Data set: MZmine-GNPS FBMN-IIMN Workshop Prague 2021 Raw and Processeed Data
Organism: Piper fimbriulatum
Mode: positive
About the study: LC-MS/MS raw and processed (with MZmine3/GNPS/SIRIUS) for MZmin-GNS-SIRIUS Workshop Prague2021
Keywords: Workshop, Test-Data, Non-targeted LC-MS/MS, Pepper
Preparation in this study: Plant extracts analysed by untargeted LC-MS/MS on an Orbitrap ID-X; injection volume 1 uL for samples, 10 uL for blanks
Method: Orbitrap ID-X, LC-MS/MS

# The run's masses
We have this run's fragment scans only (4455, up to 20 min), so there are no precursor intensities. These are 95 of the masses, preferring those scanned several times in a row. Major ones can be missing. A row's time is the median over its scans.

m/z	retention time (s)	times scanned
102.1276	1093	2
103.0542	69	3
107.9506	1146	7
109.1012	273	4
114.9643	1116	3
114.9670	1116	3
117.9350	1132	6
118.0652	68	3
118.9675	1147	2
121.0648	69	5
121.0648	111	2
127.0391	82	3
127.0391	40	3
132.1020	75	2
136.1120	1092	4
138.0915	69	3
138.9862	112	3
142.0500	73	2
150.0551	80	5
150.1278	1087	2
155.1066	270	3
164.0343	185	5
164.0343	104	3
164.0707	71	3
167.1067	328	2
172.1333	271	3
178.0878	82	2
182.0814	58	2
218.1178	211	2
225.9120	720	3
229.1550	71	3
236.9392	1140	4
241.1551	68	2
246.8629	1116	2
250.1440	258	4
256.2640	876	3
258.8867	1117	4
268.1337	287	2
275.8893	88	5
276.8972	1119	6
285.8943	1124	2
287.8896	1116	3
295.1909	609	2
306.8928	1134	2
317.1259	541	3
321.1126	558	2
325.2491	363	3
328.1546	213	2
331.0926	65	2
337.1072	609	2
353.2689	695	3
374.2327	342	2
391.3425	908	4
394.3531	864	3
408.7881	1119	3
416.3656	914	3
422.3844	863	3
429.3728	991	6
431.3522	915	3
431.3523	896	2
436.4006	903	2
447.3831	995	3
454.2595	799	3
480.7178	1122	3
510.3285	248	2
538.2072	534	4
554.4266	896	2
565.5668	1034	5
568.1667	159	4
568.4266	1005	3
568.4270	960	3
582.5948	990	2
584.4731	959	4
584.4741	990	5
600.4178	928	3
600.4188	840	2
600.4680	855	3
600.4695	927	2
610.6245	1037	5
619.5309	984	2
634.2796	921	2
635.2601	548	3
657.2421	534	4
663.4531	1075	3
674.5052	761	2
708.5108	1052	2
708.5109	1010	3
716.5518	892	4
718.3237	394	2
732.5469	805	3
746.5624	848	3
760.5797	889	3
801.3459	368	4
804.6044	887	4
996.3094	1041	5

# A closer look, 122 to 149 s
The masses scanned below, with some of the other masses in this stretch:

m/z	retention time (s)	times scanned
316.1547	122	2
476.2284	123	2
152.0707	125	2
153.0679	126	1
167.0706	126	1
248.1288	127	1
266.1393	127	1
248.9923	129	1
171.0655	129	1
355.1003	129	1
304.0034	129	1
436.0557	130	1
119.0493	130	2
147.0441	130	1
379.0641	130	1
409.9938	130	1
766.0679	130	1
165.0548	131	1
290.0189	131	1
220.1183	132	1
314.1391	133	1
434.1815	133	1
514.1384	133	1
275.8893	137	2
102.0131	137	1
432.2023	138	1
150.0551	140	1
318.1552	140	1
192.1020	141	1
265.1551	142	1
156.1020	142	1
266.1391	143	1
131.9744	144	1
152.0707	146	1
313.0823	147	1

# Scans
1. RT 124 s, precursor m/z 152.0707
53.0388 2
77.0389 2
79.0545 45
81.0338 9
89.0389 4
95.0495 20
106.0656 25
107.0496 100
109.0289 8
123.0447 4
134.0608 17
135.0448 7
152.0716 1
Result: Ion formula C8H10NO2+; adduct and structure open. Likely class: Phenols.
Ranked candidates for C8H11NO3 [M+H-H2O]+: Norepinephrine, NCC(O)c1ccc(O)c(O)c1, p=38%; 2-(2-amino-1-hydroxyethyl)benzene-1,4-diol, NCC(O)c1cc(O)ccc1O, p=3%; other, p=59%
Peak assignments: 79.0545 = C6H7+ (loss of C2H3NO2); 81.0338 = C5H5O+ (loss of C3H5NO); 95.0495 = C6H7O+ (loss of C2H3NO); 106.0656 = C7H8N+ (loss of CH2O2); 107.0496 = C7H7O+ (loss of CH3NO); 109.0289 = C6H5O2+ (loss of C2H5N); 152.0716 = C8H10NO2+ precursor

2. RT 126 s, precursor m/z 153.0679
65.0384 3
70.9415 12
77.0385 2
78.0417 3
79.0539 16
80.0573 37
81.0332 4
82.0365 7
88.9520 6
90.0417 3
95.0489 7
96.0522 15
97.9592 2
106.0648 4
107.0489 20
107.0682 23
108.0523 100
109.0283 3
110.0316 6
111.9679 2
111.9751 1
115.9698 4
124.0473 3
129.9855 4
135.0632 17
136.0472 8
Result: Low-mass fragments fit 79.0539 C6H7+.

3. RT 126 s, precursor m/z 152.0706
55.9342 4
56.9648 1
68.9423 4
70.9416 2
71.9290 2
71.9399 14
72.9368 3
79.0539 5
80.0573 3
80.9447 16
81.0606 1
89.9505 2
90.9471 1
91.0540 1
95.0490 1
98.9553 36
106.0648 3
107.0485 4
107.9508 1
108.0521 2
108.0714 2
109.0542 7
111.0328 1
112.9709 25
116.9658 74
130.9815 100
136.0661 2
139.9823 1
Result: Tentative composition C8H10NO2+. Much of the strong signal is not assigned to this ion.

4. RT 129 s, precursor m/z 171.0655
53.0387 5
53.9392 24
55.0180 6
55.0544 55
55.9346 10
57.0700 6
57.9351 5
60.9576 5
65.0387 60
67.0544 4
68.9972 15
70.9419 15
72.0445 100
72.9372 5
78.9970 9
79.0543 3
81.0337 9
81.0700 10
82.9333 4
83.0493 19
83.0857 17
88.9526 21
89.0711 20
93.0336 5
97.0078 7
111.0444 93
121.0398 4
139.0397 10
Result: Ion C8H11O4+, likely [M+H]+ of C8H10O4; structure open.
Peak assignments: 53.0387 = C4H5+; 55.0180 = C3H3O+; 55.0544 = C4H7+; 57.0700 = C4H9+; 65.0387 = C5H5+; 67.0544 = C5H7+; 68.9972 = C3HO2+; 81.0337 = C5H5O+ (loss of C3H6O3); 81.0700 = C6H9+ (loss of C2H2O4); 83.0493 = C5H7O+ (loss of C3H4O3); 83.0857 = C6H11+ (loss of C2O4); 93.0336 = C6H5O+ (loss of C2H6O3); 111.0444 = C6H7O2+ (loss of C2H4O2)

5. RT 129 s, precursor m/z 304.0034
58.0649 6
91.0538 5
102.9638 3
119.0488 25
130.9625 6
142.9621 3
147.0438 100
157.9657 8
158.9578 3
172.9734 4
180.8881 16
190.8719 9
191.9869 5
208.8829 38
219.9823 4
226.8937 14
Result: Low-mass fragments fit 91.0538 C7H7+, 58.0649 C3H8N+.

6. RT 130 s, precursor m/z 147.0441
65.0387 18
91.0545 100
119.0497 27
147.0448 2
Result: Ion formula C9H7O2+; adduct and structure open.
Peak assignments: 65.0387 = C5H5+ (loss of C4H2O2); 91.0545 = C7H7+ (loss of C2O2); 119.0497 = C8H7O+ (loss of CO); 147.0448 = C9H7O2+ precursor

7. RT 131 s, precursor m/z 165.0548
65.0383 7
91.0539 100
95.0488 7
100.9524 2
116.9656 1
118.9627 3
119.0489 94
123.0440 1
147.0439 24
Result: Ion formula C9H9O3+; adduct and structure open.
Peak assignments: 65.0383 = C5H5+; 91.0539 = C7H7+ (loss of C2H2O3); 95.0488 = C6H7O+ (loss of C3H2O2); 119.0489 = C8H7O+ (loss of CH2O2); 147.0439 = C9H7O2+ (loss of H2O)

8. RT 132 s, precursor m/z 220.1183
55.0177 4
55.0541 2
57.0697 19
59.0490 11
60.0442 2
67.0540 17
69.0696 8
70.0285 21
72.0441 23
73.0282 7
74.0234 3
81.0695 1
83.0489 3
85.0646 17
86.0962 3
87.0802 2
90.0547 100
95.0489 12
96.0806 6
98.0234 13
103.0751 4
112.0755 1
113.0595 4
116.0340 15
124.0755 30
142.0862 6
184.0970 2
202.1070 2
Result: Neutral formula C9H17NO5 ([M+H]+); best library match pantothenic acid, SMILES CC(C)(CO)C(O)C(=O)NCCC(=O)O. A positional isomer or stereoisomer could give the same spectrum.
Peak assignments: 55.0177 = C3H3O+; 55.0541 = C4H7+; 57.0697 = C4H9+; 59.0490 = C3H7O+; 60.0442 = C2H6NO+; 67.0540 = C5H7+; 69.0696 = C5H9+; 70.0285 = C3H4NO+; 72.0441 = C3H6NO+; 73.0282 = C3H5O2+; 74.0234 = C2H4NO2+; 81.0695 = C6H9+; 83.0489 = C5H7O+; 85.0646 = C5H9O+; 86.0962 = C5H12N+; 87.0802 = C5H11O+; 90.0547 = C3H8NO2+; 95.0489 = C6H7O+; 96.0806 = C6H10N+; 98.0234 = C4H4NO2+; 103.0751 = C5H11O2+ from *C(O)C(C)(C)CO; 112.0755 = C6H10NO+; 113.0595 = C6H9O2+; 116.0340 = C4H6NO3+ from *C(=O)NCCC(=O)O; 124.0755 = C7H10NO+; 142.0862 = C7H12NO2+ (loss of C2H6O3); 184.0970 = C9H14NO3+ (loss of 2 H2O); 202.1070 = C9H16NO4+ (loss of H2O)

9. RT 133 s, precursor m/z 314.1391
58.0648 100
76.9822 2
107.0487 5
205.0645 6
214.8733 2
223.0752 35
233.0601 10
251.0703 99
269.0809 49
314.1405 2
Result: Ion C18H20NO4+, likely [M]+ of C18H20NO4; structure open.
Ranked candidates for C18H20NO4 [M]+: C[N+]1(C)CCc2cc(O)c(O)c3c2C1Cc1ccc(O)c(O)c1-3 (in silico), p=17%; other, p=83%
Peak assignments: 58.0648 = C3H8N+; 107.0487 = C7H7O+; 205.0645 = C15H9O+; 223.0752 = C15H11O2+ (loss of C3H9NO2); 251.0703 = C16H11O3+; 269.0809 = C16H13O4+ (loss of C2H7N); 314.1405 = C18H20NO4+ precursor

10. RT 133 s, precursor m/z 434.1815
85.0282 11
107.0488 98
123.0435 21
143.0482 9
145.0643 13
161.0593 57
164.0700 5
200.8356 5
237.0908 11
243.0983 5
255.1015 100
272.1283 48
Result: Ion formula C22H28NO8+; adduct and structure open.
Peak assignments: 85.0282 = C4H5O2+; 107.0488 = C7H7O+; 123.0435 = C7H7O2+; 143.0482 = C10H7O+; 145.0643 = C10H9O+; 161.0593 = C10H9O2+; 164.0700 = C9H10NO2+; 237.0908 = C16H13O2+; 255.1015 = C16H15O3+; 272.1283 = C16H18NO3+

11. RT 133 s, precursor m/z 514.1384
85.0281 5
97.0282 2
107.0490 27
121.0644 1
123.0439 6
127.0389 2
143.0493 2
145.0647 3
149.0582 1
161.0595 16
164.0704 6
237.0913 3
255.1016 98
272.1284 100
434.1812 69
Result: Ion C22H28NO11S+, likely [M+H]+ of C22H27NO11S; structure open.
Peak assignments: 85.0281 = C4H5O2+; 107.0490 = C7H7O+; 123.0439 = C7H7O2+; 161.0595 = C10H9O2+; 164.0704 = C9H10NO2+; 255.1016 = C16H15O3+; 272.1284 = C16H18NO3+; 434.1812 = C22H28NO8+ (loss of SO3)

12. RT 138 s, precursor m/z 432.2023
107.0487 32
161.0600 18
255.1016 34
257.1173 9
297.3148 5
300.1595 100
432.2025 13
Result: Tentative composition C23H30NO7+.
Peak assignments: 107.0487 = C7H7O+; 161.0600 = C10H9O2+; 255.1016 = C16H15O3+; 257.1173 = C16H17O3+; 300.1595 = C18H22NO3+; 432.2025 = C23H30NO7+ precursor

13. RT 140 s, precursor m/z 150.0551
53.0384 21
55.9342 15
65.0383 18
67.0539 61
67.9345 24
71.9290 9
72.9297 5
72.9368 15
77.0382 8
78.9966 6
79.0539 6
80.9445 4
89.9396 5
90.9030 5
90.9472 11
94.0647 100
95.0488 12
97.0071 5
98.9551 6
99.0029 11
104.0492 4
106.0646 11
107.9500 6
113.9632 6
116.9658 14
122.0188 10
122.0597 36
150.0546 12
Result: Ion formula C8H8NO2+; adduct and structure open. Likely class: Pyridines and derivatives.
Peak assignments: 53.0384 = C4H5+ (loss of C4H3NO2); 65.0383 = C5H5+ (loss of C3H3NO2); 67.0539 = C5H7+ (loss of C3HNO2); 77.0382 = C6H5+ (loss of C2H3NO2); 79.0539 = C6H7+ (loss of C2HNO2); 94.0647 = C6H8N+ (loss of C2O2); 95.0488 = C6H7O+ (loss of C2HNO); 106.0646 = C7H8N+ (loss of CO2); 122.0597 = C7H8NO+ (loss of CO); 150.0546 = C8H8NO2+ precursor

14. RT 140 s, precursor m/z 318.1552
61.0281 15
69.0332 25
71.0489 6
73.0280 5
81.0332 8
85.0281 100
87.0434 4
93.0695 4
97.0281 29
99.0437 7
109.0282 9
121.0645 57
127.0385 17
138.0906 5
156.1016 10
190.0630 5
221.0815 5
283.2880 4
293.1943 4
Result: Ion formula C14H24NO7+; adduct and structure open.
Peak assignments: 61.0281 = C2H5O2+; 69.0332 = C4H5O+; 71.0489 = C4H7O+; 73.0280 = C3H5O2+; 81.0332 = C5H5O+; 85.0281 = C4H5O2+; 93.0695 = C7H9+; 97.0281 = C5H5O2+; 99.0437 = C5H7O2+; 109.0282 = C6H5O2+; 121.0645 = C8H9O+; 127.0385 = C6H7O3+; 156.1016 = C8H14NO2+

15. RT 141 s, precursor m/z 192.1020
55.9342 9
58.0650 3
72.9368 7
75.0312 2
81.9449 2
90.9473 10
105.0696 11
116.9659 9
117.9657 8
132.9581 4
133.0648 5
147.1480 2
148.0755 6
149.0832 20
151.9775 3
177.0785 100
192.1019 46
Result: Ion formula C11H14NO2+; adduct and structure open.
Peak assignments: 105.0696 = C8H9+ (loss of C3H5NO2); 133.0648 = C9H9O+ (loss of C2H5NO); 148.0755 = C9H10NO+ (loss of C2H4O); 149.0832 = C9H11NO+•; 177.0785 = C10H11NO2+•; 192.1019 = C11H14NO2+ precursor

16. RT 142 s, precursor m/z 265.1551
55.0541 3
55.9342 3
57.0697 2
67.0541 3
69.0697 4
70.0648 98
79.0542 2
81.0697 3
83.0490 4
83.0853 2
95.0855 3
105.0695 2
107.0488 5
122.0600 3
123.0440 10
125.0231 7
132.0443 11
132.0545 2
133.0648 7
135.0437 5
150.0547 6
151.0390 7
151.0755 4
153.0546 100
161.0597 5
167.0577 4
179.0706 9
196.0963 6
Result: Tentative composition C14H21N2O3+.
Peak assignments: 70.0648 = C4H8N+; 107.0488 = C7H7O+; 123.0440 = C7H7O2+; 125.0231 = C6H5O3+; 132.0443 = C8H6NO+; 133.0648 = C9H9O+; 135.0437 = C8H7O2+; 150.0547 = C8H8NO2+; 151.0390 = C8H7O3+; 153.0546 = C8H9O3+; 161.0597 = C10H9O2+; 179.0706 = C10H11O3+ (loss of C4H10N2); 196.0963 = C10H14NO3+ (loss of C4H7N)

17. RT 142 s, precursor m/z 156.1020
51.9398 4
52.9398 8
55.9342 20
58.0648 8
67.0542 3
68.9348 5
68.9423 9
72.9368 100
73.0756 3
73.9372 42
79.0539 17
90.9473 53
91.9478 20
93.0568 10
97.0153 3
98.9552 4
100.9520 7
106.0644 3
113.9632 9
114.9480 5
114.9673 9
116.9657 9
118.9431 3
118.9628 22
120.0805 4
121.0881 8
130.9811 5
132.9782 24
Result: Tentative composition C8H14NO2+. Much of the strong signal is not assigned to this ion.

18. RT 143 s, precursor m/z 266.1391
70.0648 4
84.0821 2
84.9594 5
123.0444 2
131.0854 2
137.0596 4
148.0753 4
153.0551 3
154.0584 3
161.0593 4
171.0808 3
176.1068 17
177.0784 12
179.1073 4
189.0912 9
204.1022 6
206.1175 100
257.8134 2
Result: Ion formula C14H20NO4+; adduct and structure open.
Peak assignments: 137.0596 = C8H9O2+; 161.0593 = C10H9O2+; 176.1068 = C11H14NO+ (loss of C3H6O3); 177.0784 = C10H11NO2+•; 189.0912 = C12H13O2+ (loss of C2H7NO2); 204.1022 = C12H14NO2+ (loss of C2H6O2); 206.1175 = C12H16NO2+ (loss of C2H4O2)

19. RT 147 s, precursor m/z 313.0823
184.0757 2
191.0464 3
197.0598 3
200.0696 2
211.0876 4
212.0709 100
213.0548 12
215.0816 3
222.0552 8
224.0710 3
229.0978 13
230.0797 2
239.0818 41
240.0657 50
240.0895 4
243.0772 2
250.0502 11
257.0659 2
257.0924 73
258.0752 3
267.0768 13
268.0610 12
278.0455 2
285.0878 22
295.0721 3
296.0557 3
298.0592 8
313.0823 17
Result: Ion C16H13N2O5+, likely [M+H]+ of C16H12N2O5; structure open.
Peak assignments: 212.0709 = C13H10NO2+; 213.0548 = C13H9O3+; 222.0552 = C14H8NO2+ (loss of C2H5NO3); 239.0818 = C14H11N2O2+ (loss of C2H2O3); 240.0657 = C14H10NO3+ (loss of C2H3NO2); 257.0924 = C14H13N2O3+ (loss of C2O2); 267.0768 = C15H11N2O3+ (loss of CH2O2); 313.0823 = C16H13N2O5+ precursor

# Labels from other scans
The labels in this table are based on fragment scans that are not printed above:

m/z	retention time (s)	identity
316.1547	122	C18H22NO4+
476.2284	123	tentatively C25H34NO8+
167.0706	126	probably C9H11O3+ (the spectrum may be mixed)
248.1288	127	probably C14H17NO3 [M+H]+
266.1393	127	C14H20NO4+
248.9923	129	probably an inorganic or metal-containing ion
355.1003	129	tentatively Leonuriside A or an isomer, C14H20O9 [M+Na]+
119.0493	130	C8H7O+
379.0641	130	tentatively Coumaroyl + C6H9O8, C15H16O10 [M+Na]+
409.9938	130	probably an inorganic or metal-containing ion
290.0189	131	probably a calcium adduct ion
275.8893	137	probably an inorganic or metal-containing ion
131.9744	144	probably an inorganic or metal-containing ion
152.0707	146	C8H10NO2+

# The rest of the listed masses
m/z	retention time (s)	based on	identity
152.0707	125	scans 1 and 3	C8H10NO2+
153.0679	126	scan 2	unassigned
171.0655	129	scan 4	probably C8H10O4 [M+H]+
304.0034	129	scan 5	unassigned
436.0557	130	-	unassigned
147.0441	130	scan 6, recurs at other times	C9H7O2+ (perhaps background, or a peak's tail)
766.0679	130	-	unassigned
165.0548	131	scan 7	C9H9O3+
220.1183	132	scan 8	putatively pantothenic acid, C9H17NO5 [M+H]+
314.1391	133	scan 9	probably C18H20NO4 [M]+
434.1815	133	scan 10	C22H28NO8+
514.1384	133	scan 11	probably C22H27NO11S [M+H]+
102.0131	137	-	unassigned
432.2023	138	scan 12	tentatively C23H30NO7+
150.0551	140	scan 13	C8H8NO2+
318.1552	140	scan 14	C14H24NO7+
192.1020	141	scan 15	C11H14NO2+
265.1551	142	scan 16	tentatively C14H21N2O3+
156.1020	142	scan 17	tentatively C8H14NO2+ (the spectrum may be mixed)
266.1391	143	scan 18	C14H20NO4+
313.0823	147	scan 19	probably C16H12N2O5 [M+H]+